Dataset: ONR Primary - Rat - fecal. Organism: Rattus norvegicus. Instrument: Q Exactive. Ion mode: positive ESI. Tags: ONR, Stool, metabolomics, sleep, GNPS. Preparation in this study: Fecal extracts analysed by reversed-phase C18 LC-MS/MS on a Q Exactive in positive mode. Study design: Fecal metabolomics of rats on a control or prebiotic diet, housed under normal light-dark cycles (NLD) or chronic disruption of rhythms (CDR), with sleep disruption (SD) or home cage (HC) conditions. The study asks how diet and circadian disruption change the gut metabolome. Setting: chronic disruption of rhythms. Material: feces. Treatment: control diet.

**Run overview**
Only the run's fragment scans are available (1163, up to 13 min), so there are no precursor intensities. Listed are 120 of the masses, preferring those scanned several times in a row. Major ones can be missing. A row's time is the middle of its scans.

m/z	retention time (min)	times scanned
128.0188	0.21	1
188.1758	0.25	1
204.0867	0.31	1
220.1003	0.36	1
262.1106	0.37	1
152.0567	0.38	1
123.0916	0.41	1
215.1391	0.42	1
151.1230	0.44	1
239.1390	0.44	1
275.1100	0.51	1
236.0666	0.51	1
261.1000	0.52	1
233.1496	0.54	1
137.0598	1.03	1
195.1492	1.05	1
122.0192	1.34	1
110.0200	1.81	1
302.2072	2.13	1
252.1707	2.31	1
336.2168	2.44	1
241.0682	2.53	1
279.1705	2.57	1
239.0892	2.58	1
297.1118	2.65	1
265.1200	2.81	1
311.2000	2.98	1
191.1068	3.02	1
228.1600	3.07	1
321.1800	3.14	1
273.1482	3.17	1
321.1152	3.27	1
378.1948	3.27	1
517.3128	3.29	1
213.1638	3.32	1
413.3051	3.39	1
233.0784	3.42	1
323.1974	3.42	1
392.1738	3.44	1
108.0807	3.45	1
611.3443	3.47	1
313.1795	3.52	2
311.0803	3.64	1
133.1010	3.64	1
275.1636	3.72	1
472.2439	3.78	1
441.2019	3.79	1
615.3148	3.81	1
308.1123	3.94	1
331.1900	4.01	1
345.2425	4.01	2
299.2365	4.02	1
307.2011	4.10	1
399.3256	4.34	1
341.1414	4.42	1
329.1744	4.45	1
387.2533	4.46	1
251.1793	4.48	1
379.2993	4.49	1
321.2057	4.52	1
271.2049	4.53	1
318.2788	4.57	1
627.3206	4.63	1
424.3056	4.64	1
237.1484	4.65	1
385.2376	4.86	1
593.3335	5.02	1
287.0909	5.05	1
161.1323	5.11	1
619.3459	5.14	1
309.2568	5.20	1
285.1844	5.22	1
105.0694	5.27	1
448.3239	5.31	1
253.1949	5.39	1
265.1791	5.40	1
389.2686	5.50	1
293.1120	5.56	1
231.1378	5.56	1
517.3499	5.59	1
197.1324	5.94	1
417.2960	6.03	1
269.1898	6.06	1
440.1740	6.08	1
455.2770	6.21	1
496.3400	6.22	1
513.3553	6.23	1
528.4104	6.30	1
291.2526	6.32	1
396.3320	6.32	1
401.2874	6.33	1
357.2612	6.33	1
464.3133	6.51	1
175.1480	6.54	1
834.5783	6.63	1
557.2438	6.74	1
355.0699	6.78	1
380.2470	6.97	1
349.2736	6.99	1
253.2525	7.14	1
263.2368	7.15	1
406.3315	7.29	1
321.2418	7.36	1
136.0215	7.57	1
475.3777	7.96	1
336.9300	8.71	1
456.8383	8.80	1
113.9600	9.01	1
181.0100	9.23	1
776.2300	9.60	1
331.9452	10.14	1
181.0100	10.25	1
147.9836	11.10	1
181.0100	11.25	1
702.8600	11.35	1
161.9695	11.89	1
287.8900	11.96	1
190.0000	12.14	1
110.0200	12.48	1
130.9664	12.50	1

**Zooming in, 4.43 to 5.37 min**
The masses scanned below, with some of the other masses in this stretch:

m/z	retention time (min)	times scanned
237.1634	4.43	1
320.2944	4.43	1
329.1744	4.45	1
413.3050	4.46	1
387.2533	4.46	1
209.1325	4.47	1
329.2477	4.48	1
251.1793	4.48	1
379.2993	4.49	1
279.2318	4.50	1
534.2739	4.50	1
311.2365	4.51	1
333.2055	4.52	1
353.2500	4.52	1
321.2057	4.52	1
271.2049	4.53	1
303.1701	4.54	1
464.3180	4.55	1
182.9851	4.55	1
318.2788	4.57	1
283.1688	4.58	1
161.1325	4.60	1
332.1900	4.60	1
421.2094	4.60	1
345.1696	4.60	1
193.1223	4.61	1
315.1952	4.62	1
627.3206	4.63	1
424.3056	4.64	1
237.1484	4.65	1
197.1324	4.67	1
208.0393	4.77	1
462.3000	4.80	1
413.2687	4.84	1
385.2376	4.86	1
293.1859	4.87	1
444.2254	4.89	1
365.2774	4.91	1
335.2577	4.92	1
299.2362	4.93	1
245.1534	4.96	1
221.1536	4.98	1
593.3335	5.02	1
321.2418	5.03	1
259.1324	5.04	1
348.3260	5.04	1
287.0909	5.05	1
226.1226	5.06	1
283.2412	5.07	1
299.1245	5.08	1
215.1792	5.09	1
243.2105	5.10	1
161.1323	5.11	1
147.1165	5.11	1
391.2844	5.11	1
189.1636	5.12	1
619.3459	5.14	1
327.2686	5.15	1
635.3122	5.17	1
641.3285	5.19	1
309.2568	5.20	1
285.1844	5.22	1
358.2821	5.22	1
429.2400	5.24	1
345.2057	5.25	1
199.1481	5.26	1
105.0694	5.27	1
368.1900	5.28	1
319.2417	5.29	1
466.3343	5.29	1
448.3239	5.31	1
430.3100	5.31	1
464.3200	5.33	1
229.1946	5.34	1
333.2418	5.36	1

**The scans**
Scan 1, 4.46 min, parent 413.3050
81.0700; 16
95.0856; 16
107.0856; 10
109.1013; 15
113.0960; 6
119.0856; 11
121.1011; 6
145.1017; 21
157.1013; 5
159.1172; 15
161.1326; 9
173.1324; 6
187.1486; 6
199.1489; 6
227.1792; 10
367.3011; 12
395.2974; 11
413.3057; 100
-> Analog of Dehydroeburicoic acid (C=C(CCC(C(=O)O)C1CCC2(C)C3=CCC4C(C)(CCC(O)C4(C)C)C3=CCC12C)C(C)C); mass difference -56.0626, -C4H8. Formula C27H40O3, [M+H]+. The formula is firmer than the structure.
Assigned peaks:
- 81.0700 C6H9+
- 95.0856 C7H11+
- 107.0856 C8H11+
- 109.1013 C8H13+
- 119.0856 C9H11+
- 121.1011 C9H13+
- 145.1017 C11H13+
- 157.1013 C12H13+
- 159.1172 C12H15+
- 161.1326 C12H17+
- 173.1324 C13H17+
- 187.1486 C14H19+
- 199.1489 C15H19+
- 227.1792 C17H23+ (C10H18O3 lost)
- 367.3011 C26H39O+ (CH2O2 lost)
- 413.3057 C27H41O3+ precursor

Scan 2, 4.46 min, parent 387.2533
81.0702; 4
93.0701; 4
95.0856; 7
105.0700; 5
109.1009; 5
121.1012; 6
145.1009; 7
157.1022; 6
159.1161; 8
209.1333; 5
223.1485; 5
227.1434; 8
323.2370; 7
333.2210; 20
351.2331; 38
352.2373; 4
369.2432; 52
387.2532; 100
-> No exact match. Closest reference: Carda-5,20(22)-dienolide, 3,14-dihydroxy-, (3beta,9xi)-, CC12CCC(O)CC1=CCC1C2CCC2(C)C(C3=CC(=O)OC3)CCC12O ([M+H]+ 373.2373), shifted by +14.0157 (+CH2). That gives C24H34O4 ([M+H]+). Treat the relationship as a lead only.
Assigned peaks:
- 81.0702 C6H9+
- 93.0701 C7H9+
- 95.0856 C7H11+
- 105.0700 C8H9+
- 109.1009 C8H13+
- 121.1012 C9H13+
- 145.1009 C11H13+
- 157.1022 C12H13+
- 159.1161 C12H15+
- 323.2370 C23H31O+ (CH2O2 + H2O lost)
- 333.2210 C24H29O+ (3 H2O lost)
- 351.2331 C24H31O2+ (2 H2O lost)
- 369.2432 C24H33O3+ (H2O lost)
- 387.2532 C24H35O4+ precursor

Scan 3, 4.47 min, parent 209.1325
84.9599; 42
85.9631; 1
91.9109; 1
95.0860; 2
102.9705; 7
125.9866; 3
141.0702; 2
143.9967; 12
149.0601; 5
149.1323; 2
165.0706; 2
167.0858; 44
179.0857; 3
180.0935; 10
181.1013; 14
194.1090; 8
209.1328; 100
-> Best ion formula, uncertain: C16H17+. Confidence 0.70.
Assigned peaks:
- 141.0702 C11H9+ (C5H8 lost)
- 167.0858 C13H11+ (C3H6 lost)
- 179.0857 C14H11+ (C2H6 lost)
- 180.0935 C14H12+•
- 181.1013 C14H13+ (C2H4 lost)
- 194.1090 C15H14+•
- 209.1328 C16H17+ precursor

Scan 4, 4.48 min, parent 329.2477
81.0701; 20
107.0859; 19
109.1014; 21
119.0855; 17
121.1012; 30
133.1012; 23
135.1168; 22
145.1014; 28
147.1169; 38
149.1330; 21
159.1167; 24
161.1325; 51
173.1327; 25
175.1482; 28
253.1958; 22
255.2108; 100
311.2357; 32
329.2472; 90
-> The ion is C22H33O2+. Confidence 1.00. Likely class: Steroids and steroid derivatives.
Assigned peaks:
- 81.0701 C6H9+
- 107.0859 C8H11+
- 109.1014 C8H13+
- 119.0855 C9H11+
- 121.1012 C9H13+
- 133.1012 C10H13+ (C12H20O2 lost)
- 135.1168 C10H15+ (C12H18O2 lost)
- 145.1014 C11H13+ (C11H20O2 lost)
- 147.1169 C11H15+ (C11H18O2 lost)
- 149.1330 C11H17+ (C11H16O2 lost)
- 159.1167 C12H15+ (C10H18O2 lost)
- 161.1325 C12H17+ (C10H16O2 lost)
- 173.1327 C13H17+ (C9H16O2 lost)
- 175.1482 C13H19+ (C9H14O2 lost)
- 253.1958 C19H25+ (C3H8O2 lost)
- 255.2108 C19H27+ (C3H6O2 lost)
- 329.2472 C22H33O2+ precursor

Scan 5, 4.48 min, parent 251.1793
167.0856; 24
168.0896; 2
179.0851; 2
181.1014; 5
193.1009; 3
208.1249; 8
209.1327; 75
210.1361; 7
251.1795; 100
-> The ion is C19H23+. Confidence 1.00.
Assigned peaks:
- 167.0856 C13H11+ (C6H12 lost)
- 181.1014 C14H13+ (C5H10 lost)
- 193.1009 C15H13+ (C4H10 lost)
- 208.1249 C16H16+•
- 209.1327 C16H17+ (C3H6 lost)
- 251.1795 C19H23+ precursor

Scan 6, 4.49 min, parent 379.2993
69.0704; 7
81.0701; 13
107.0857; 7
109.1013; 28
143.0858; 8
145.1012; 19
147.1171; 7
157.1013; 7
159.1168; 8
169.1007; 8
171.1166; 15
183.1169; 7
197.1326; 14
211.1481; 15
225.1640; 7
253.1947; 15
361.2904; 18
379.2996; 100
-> The ion is C27H39O+. Confidence 1.00. Likely class: Steroids and steroid derivatives.
Assigned peaks:
- 69.0704 C5H9+
- 81.0701 C6H9+
- 107.0857 C8H11+
- 109.1013 C8H13+
- 143.0858 C11H11+
- 145.1012 C11H13+
- 147.1171 C11H15+
- 157.1013 C12H13+
- 159.1168 C12H15+
- 169.1007 C13H13+
- 171.1166 C13H15+
- 183.1169 C14H15+ (C13H24O lost)
- 197.1326 C15H17+ (C12H22O lost)
- 211.1481 C16H19+ (C11H20O lost)
- 225.1640 C17H21+ (C10H18O lost)
- 253.1947 C19H25+ (C8H14O lost)
- 361.2904 C27H37+ (H2O lost)
- 379.2996 C27H39O+ precursor

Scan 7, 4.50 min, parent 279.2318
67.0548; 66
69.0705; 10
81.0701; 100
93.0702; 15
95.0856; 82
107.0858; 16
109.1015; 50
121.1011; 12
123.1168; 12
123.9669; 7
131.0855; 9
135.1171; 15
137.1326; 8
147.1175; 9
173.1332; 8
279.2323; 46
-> The ion is C18H31O2+. Confidence 1.00. Likely class: Fatty Acyls.
Assigned peaks:
- 67.0548 C5H7+
- 69.0705 C5H9+
- 81.0701 C6H9+ (C12H22O2 lost)
- 93.0702 C7H9+ (C11H22O2 lost)
- 95.0856 C7H11+ (C11H20O2 lost)
- 107.0858 C8H11+ (C10H20O2 lost)
- 109.1015 C8H13+ (C10H18O2 lost)
- 121.1011 C9H13+ (C9H18O2 lost)
- 123.1168 C9H15+ (C9H16O2 lost)
- 131.0855 C10H11+
- 135.1171 C10H15+ (C8H16O2 lost)
- 137.1326 C10H17+ (C8H14O2 lost)
- 147.1175 C11H15+ (C7H16O2 lost)
- 279.2323 C18H31O2+ precursor

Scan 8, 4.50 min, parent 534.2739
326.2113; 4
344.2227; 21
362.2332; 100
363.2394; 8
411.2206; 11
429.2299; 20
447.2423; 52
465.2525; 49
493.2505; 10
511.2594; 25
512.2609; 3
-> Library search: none. Formula: undetermined.

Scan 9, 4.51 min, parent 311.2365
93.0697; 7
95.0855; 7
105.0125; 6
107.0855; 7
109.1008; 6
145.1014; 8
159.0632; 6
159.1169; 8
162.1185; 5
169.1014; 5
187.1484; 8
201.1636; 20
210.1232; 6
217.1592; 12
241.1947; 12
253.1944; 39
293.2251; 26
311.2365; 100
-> The ion is C22H31O+. Confidence 0.99.
Assigned peaks:
- 93.0697 C7H9+
- 95.0855 C7H11+
- 107.0855 C8H11+
- 109.1008 C8H13+
- 145.1014 C11H13+ (C11H18O lost)
- 159.1169 C12H15+ (C10H16O lost)
- 169.1014 C13H13+ (C9H18O lost)
- 187.1484 C14H19+ (C8H12O lost)
- 201.1636 C15H21+ (C7H10O lost)
- 217.1592 C15H21O+ (C7H10 lost)
- 241.1947 C18H25+ (C4H6O lost)
- 253.1944 C19H25+ (C3H6O lost)
- 311.2365 C22H31O+ precursor
Possible structures for C22H32O2 [M+H-H2O]+ (probability):
- CC(C=O)C1CCC2C3=CC=C4CC(O)CCC4(C)C3CCC21C, p=0.30
- CC#CC1(O)CCC2C3CCC4CC(=O)CCC4(C)C3CCC21C, p=0.03
- something else, p=0.67

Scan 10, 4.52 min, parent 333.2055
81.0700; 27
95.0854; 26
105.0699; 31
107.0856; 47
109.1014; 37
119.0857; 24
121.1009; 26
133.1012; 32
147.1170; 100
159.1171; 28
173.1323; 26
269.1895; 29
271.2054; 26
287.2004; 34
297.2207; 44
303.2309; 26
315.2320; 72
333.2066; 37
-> Best ion formula, uncertain: C20H29O4+. Confidence 0.76.
Assigned peaks:
- 81.0700 C6H9+
- 95.0854 C7H11+
- 105.0699 C8H9+
- 107.0856 C8H11+
- 109.1014 C8H13+
- 119.0857 C9H11+
- 121.1009 C9H13+
- 133.1012 C10H13+
- 147.1170 C11H15+ (C9H14O4 lost)
- 159.1171 C12H15+ (C8H14O4 lost)
- 173.1323 C13H17+ (C7H12O4 lost)
- 269.1895 C19H25O+ (CH2O2 + H2O lost)
- 271.2054 C19H27O+ (CH2O3 lost)
- 287.2004 C19H27O2+ (CH2O2 lost)
- 333.2066 C20H29O4+ precursor

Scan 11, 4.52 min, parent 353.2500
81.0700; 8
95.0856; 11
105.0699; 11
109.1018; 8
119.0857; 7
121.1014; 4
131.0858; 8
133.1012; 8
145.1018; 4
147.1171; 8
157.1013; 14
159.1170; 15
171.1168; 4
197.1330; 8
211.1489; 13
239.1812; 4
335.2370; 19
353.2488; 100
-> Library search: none. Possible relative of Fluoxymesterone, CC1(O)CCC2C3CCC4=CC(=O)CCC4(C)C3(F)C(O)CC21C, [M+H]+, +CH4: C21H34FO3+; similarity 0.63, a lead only. Formula: undetermined. Low-mass fragments fit 147.1171 C11H15+, 145.1018 C11H13+, 133.1012 C10H13+, 131.0858 C10H11+, 121.1014 C9H13+, 119.0857 C9H11+, 109.1018 C8H13+, 105.0699 C8H9+, 95.0856 C7H11+, 81.0700 C6H9+.

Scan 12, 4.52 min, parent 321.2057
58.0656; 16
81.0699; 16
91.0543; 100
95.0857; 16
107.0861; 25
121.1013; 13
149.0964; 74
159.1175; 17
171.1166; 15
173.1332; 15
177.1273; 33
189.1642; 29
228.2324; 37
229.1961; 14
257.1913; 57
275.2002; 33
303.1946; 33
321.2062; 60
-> C19H29O4+; most likely C19H28O4 as [M+H]+. No structure assigned. Confidence 0.81.
Assigned peaks:
- 81.0699 C6H9+
- 91.0543 C7H7+
- 95.0857 C7H11+
- 107.0861 C8H11+
- 121.1013 C9H13+
- 149.0964 C10H13O+ (C9H16O3 lost)
- 159.1175 C12H15+ (C7H14O4 lost)
- 171.1166 C13H15+ (C6H14O4 lost)
- 173.1332 C13H17+ (C6H12O4 lost)
- 177.1273 C12H17O+ (C7H12O3 lost)
- 189.1642 C14H21+ (C5H8O4 lost)
- 229.1961 C17H25+ (C2H4O4 lost)
- 257.1913 C18H25O+ (CH2O2 + H2O lost)
- 275.2002 C18H27O2+ (CH2O2 lost)
- 303.1946 C19H27O3+ (H2O lost)
- 321.2062 C19H29O4+ precursor

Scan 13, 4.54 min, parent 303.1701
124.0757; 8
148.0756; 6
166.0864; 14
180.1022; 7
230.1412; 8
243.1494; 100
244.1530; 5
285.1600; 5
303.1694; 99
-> [M+H]+ of C17H22N2O3; a weak lead is CCC1=C(C)C(=O)NC1=Cc1[nH]c(C)c(CCC(=O)O)c1C or something close to it. Confidence 0.51. Likely class: Tetrapyrroles and derivatives.
Assigned peaks:
- 124.0757 C7H10NO+ (C10H13NO2 lost)
- 148.0756 C9H10NO+ (C8H13NO2 lost)
- 166.0864 C9H12NO2+ (C8H11NO lost)
- 180.1022 C10H14NO2+ (C7H9NO lost)
- 243.1494 C15H19N2O+ (C2H4O2 lost)
- 285.1600 C17H21N2O2+ (H2O lost)
- 303.1694 C17H23N2O3+ precursor
Possible structures for C17H22N2O3 [M+H]+ (probability):
- CCC1=C(C)C(=O)NC1=Cc1[nH]c(C)c(CCC(=O)O)c1C, p=0.29
- CCC1=C(CC)C(=Cc2[nH]cc(CCC(=O)O)c2C)NC1=O, p=0.05
- CCC1=C(C)C(=O)NC1=Cc1cc(C)c(CCCC(=O)O)[nH]1, p=0.04
- something else, p=0.62

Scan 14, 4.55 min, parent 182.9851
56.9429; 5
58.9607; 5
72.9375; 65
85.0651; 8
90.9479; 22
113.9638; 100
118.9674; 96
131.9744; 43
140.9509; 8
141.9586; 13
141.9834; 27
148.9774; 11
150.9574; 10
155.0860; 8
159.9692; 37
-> Likely inorganic or metal-containing ion. Confidence 0.80.

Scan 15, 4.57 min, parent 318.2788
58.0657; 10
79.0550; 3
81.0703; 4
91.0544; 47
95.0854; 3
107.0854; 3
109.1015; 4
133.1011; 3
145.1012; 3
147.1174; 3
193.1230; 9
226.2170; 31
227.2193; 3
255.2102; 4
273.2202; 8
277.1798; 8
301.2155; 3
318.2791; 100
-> C21H36NO+; most likely C21H36NO as [M]+. No structure assigned. Confidence 0.85. Likely class: Benzene and substituted derivatives.
Assigned peaks:
- 58.0657 C3H8N+
- 79.0550 C6H7+
- 81.0703 C6H9+
- 91.0544 C7H7+
- 95.0854 C7H11+
- 107.0854 C8H11+
- 109.1015 C8H13+
- 133.1011 C10H13+ (C11H23NO lost)
- 145.1012 C11H13+ (C10H23NO lost)
- 147.1174 C11H15+ (C10H21NO lost)
- 226.2170 C14H28NO+ (C7H8 lost)
- 255.2102 C19H27+
- 318.2791 C21H36NO+ precursor
Possible structures for C21H36NO [M]+ (probability):
- CC(=O)CCCCCCCCCC[N+](C)(C)Cc1ccccc1 (in silico), p=0.23
- something else, p=0.77

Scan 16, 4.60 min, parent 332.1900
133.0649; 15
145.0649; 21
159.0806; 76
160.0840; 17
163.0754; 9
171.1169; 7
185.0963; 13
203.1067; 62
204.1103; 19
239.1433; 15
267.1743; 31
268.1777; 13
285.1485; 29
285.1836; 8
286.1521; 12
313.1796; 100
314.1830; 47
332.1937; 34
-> Likely calcium adduct ion: CaC18H30NO2+. Confidence 0.54.

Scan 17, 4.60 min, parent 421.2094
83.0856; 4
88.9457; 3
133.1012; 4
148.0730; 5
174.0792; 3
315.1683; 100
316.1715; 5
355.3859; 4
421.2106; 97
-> C23H30N2NaO4+; most likely C23H30N2O4 as [M+Na]+. No structure assigned. Confidence 0.75.
Assigned peaks:
- 83.0856 C6H11+
- 148.0730 C7H11NNaO+
- 315.1683 C16H24N2NaO3+ (C7H6O lost)
- 421.2106 C23H30N2NaO4+ precursor

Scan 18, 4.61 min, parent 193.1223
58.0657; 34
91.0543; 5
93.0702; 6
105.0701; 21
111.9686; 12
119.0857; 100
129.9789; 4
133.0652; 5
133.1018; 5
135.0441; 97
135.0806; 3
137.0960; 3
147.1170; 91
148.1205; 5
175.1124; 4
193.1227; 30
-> C12H17O2+; most likely C12H16O2 as [M+H]+. No structure assigned. Confidence 0.89.
Assigned peaks:
- 91.0543 C7H7+ (C5H10O2 lost)
- 93.0702 C7H9+ (C5H8O2 lost)
- 105.0701 C8H9+ (C4H8O2 lost)
- 119.0857 C9H11+ (C3H6O2 lost)
- 133.0652 C9H9O+ (C3H8O lost)
- 133.1018 C10H13+ (C2H4O2 lost)
- 135.0441 C8H7O2+ (C4H10 lost)
- 147.1170 C11H15+ (CH2O2 lost)
- 175.1124 C12H15O+ (H2O lost)
- 193.1227 C12H17O2+ precursor

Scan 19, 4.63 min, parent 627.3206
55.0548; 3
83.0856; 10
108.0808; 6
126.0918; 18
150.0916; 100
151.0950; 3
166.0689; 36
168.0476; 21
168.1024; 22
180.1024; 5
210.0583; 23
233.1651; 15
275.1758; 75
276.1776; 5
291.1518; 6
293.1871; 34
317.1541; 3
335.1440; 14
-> Best ion formula, uncertain: C33H47N4O6S+. Confidence 0.81.
Assigned peaks:
- 83.0856 C6H11+
- 108.0808 C7H10N+
- 126.0918 C7H12NO+
- 150.0916 C9H12NO+
- 166.0689 C9H12NS+
- 168.0476 C8H10NOS+
- 168.1024 C9H14NO2+
- 180.1024 C10H14NO2+
- 210.0583 C10H12NO2S+
- 233.1651 C14H21N2O+
- 275.1758 C16H23N2O2+
- 291.1518 C16H23N2OS+
- 293.1871 C16H25N2O3+

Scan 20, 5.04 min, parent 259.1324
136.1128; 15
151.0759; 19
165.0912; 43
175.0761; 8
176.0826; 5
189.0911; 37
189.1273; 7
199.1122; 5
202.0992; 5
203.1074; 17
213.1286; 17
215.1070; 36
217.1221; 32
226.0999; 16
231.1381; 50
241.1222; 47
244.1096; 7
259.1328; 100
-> The ion is C16H19O3+. Confidence 1.00.
Assigned peaks:
- 151.0759 C9H11O2+ (C7H8O lost)
- 165.0912 C10H13O2+ (C6H6O lost)
- 175.0761 C11H11O2+ (C5H8O lost)
- 189.0911 C12H13O2+ (C4H6O lost)
- 189.1273 C13H17O+ (C3H2O2 lost)
- 199.1122 C14H15O+ (C2H4O2 lost)
- 203.1074 C13H15O2+ (C3H4O lost)
- 213.1286 C15H17O+ (CH2O2 lost)
- 215.1070 C14H15O2+ (C2H4O lost)
- 217.1221 C14H17O2+ (C2H2O lost)
- 226.0999 C15H14O2+•
- 231.1381 C15H19O2+ (CO lost)
- 241.1222 C16H17O2+ (H2O lost)
- 244.1096 C15H16O3+•
- 259.1328 C16H19O3+ precursor

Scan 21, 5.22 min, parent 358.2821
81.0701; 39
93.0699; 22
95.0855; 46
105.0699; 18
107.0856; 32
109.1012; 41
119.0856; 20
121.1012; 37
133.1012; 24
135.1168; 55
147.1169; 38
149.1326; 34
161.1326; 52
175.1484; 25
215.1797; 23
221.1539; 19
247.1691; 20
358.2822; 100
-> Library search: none. Formula: undetermined. Low-mass fragments fit 161.1326 C12H17+, 149.1326 C11H17+, 147.1169 C11H15+, 135.1168 C10H15+, 133.1012 C10H13+, 121.1012 C9H13+, 119.0856 C9H11+, 109.1012 C8H13+, 107.0856 C8H11+, 105.0699 C8H9+, 95.0855 C7H11+, 93.0699 C7H9+, 81.0701 C6H9+.

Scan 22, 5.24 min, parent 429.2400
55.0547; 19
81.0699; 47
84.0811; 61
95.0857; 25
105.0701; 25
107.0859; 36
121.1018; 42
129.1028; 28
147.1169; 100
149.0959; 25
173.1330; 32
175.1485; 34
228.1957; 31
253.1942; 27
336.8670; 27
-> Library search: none. Tentative formulas, best first: C25H29N6O+ 0.12; C24H33N2O5+ 0.09. Low-mass fragments fit 173.1330 C13H17+, 147.1169 C11H15+, 129.1028 C6H13N2O+, 121.1018 C9H13+, 107.0859 C8H11+, 105.0701 C8H9+, 95.0857 C7H11+, 84.0811 C5H10N+, 81.0699 C6H9+, 55.0547 C4H7+. Possible markers: 84.0811 (lysine or pipecolate immonium).

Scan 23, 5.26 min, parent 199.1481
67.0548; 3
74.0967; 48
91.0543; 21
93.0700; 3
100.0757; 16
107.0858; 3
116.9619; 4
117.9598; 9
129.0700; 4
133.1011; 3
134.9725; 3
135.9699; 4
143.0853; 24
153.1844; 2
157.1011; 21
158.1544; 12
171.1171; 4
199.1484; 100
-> Best ion formula, uncertain: C15H19+.

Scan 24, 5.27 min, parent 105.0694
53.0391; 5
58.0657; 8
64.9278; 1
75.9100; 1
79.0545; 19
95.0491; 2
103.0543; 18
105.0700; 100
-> The ion is C8H9+.

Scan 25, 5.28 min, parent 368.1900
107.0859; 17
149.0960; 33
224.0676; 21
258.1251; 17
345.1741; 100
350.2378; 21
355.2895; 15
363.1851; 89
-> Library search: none. Formula: undetermined. Low-mass fragments fit 149.0960 C10H13O+, 107.0859 C8H11+.

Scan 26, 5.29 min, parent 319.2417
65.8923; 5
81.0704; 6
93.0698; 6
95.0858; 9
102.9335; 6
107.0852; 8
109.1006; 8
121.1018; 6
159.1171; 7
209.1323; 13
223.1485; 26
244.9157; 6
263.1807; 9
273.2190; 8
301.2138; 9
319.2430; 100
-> The ion is C24H31+. This scan alone may not settle the call. Confidence 0.90.
Assigned peaks:
- 81.0704 C6H9+
- 93.0698 C7H9+
- 95.0858 C7H11+
- 107.0852 C8H11+
- 109.1006 C8H13+
- 121.1018 C9H13+ (C15H18 lost)
- 159.1171 C12H15+ (C12H16 lost)
- 209.1323 C16H17+ (C8H14 lost)
- 223.1485 C17H19+ (C7H12 lost)
- 263.1807 C20H23+ (C4H8 lost)
- 319.2430 C24H31+ precursor

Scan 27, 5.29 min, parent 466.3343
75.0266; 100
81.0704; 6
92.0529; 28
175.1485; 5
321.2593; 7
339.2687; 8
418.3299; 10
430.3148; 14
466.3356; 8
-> [M+H]+ of C27H47NO3S; a weak lead is CSCCNC(=O)CCC(C)C1CCC2C3CCC4CC(O)CCC4(C)C3CC(O)C12C or something close to it. Confidence 0.52. Likely class: Steroids and steroid derivatives.
Assigned peaks:
- 75.0266 C3H7S+
- 81.0704 C6H9+
- 92.0529 C3H10NS+
- 175.1485 C13H19+
- 321.2593 C24H33+
- 339.2687 C24H35O+
- 430.3148 C27H44NOS+ (2 H2O lost)
- 466.3356 C27H48NO3S+ precursor
Possible structures for C27H47NO3S [M+H]+ (probability):
- CSCCNC(=O)CCC(C)C1CCC2C3CCC4CC(O)CCC4(C)C3CC(O)C12C, p=0.24
- CSCCNC(=O)CCC(C)C1CCC2C3C(O)CC4CC(O)CCC4(C)C3CCC12C, p=0.19
- something else, p=0.57

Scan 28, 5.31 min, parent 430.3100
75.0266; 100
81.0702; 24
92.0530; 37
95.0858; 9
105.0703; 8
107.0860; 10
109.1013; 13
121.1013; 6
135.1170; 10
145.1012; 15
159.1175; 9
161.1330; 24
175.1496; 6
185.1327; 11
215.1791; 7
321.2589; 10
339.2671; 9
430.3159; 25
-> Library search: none. Formula: undetermined. Low-mass fragments fit 161.1330 C12H17+, 159.1175 C12H15+, 145.1012 C11H13+, 135.1170 C10H15+, 121.1013 C9H13+, 109.1013 C8H13+, 107.0860 C8H11+, 105.0703 C8H9+, 95.0858 C7H11+, 81.0702 C6H9+.

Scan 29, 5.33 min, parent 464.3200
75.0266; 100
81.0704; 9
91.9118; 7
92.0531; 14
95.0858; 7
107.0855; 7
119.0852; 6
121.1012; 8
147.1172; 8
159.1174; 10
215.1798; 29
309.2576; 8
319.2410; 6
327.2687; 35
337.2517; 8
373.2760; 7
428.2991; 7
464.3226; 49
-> Best ion formula, uncertain: C27H46NO3S+. Confidence 0.70. Likely class: Steroids and steroid derivatives.
Assigned peaks:
- 75.0266 C3H7S+
- 81.0704 C6H9+
- 92.0531 C3H10NS+
- 95.0858 C7H11+
- 107.0855 C8H11+
- 119.0852 C9H11+
- 121.1012 C9H13+
- 147.1172 C11H15+
- 159.1174 C12H15+
- 215.1798 C16H23+
- 309.2576 C23H33+
- 319.2410 C24H31+
- 327.2687 C23H35O+ (C4H11NO2S lost)
- 337.2517 C24H33O+
- 373.2760 C21H41O3S+ (C6H5N lost)
- 428.2991 C27H42NOS+ (2 H2O lost)
- 464.3226 C27H46NO3S+ precursor
Possible structures for C27H45NO3S [M+H]+ (probability):
- CSCCNC(=O)CCC(C)C1CCC2C3CCC4CC(O)CCC4(C)C3CC(=O)C12C (in silico), p=0.14
- something else, p=0.86

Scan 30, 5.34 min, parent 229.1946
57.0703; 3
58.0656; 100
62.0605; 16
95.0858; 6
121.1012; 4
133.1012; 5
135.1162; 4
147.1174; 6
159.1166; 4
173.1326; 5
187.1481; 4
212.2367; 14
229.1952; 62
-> Best ion formula, uncertain: C17H25+. This scan alone may not settle the call. Much of the strong signal is not assigned to this ion.

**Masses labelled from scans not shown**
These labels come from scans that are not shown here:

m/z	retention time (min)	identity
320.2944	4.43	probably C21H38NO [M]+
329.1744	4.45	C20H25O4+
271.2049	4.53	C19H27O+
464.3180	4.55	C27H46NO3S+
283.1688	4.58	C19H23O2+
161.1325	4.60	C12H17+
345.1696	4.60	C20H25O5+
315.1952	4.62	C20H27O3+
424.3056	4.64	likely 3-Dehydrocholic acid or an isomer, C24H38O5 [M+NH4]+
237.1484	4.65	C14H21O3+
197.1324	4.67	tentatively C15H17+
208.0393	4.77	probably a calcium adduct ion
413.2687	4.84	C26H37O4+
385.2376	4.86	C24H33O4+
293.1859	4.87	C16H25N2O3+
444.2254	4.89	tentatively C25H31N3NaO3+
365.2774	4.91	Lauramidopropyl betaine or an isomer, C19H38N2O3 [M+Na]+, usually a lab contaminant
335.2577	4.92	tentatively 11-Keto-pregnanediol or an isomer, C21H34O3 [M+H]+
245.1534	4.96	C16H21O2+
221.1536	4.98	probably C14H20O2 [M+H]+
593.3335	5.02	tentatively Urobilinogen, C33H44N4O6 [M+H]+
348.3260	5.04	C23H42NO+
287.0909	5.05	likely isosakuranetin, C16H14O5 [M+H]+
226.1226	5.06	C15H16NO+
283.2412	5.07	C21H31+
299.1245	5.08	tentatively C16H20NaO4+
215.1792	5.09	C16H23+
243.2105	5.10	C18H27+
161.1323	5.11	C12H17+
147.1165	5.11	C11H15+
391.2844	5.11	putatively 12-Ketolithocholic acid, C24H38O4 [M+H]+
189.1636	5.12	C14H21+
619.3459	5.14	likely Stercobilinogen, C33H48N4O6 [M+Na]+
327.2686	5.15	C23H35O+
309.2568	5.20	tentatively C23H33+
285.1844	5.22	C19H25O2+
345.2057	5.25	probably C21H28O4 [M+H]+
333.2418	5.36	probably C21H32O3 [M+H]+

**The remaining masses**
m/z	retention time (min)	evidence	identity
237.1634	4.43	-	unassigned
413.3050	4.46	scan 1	probably C27H40O3 [M+H]+
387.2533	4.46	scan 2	probably C24H34O4 [M+H]+
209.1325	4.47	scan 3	tentatively C16H17+
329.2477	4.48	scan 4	C22H33O2+
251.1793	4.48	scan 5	C19H23+
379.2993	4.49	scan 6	C27H39O+
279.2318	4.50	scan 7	C18H31O2+
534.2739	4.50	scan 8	unassigned
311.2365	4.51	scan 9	C22H31O+
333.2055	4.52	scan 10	tentatively C20H29O4+
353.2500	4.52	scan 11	unassigned
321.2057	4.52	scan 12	probably C19H28O4 [M+H]+
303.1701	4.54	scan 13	tentatively CCC1=C(C)C(=O)NC1=Cc1[nH]c(C)c(CCC(=O)O)c1C or an isomer, C17H22N2O3 [M+H]+
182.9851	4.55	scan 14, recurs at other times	probably an inorganic or metal-containing ion (perhaps background, or a peak's tail)
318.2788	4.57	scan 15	probably C21H36NO [M]+
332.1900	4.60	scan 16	probably a calcium adduct ion
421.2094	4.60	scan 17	probably C23H30N2O4 [M+Na]+
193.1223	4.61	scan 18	probably C12H16O2 [M+H]+
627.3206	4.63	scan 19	tentatively C33H47N4O6S+
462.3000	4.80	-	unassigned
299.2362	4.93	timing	probably [M+H-2H2O]+ of the molecule that gives 335.2577 (tentatively 11-Keto-pregnanediol or an isomer)
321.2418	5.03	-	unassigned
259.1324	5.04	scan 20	C16H19O3+
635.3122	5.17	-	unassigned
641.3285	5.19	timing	probably [M+2Na-H]+ of the molecule that gives 619.3459 (likely Stercobilinogen)
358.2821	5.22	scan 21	unassigned
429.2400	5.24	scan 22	unassigned
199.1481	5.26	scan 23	tentatively C15H19+
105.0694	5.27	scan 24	probably C8H9+
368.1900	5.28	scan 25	unassigned
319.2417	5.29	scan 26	probably C24H31+
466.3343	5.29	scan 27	tentatively CSCCNC(=O)CCC(C)C1CCC2C3CCC4CC(O)CCC4(C)C3CC(O)C12C or an isomer, C27H47NO3S [M+H]+
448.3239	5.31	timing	probably [M+H-H2O]+ of the molecule that gives 466.3343 (C27H47NO3S)
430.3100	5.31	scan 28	unassigned
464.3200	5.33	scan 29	tentatively C27H46NO3S+
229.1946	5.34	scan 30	tentatively C17H25+ (the spectrum may be mixed)

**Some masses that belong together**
- At 4.92 min, 2 masses probably come from one molecule, tentatively 11-Keto-pregnanediol or an isomer (C21H34O3): 335.2577 [M+H]+ and 299.2362 [M+H-2H2O]+.
- At 5.14 min, 2 masses probably come from one molecule, likely Stercobilinogen (C33H48N4O6): 619.3459 [M+Na]+ and 641.3285 [M+2Na-H]+.
- At 5.29 min, 2 masses probably come from one molecule, tentatively CSCCNC(=O)CCC(C)C1CCC2C3CCC4CC(O)CCC4(C)C3CC(O)C12C or an isomer (C27H47NO3S): 466.3343 [M+H]+ and 448.3239 [M+H-H2O]+.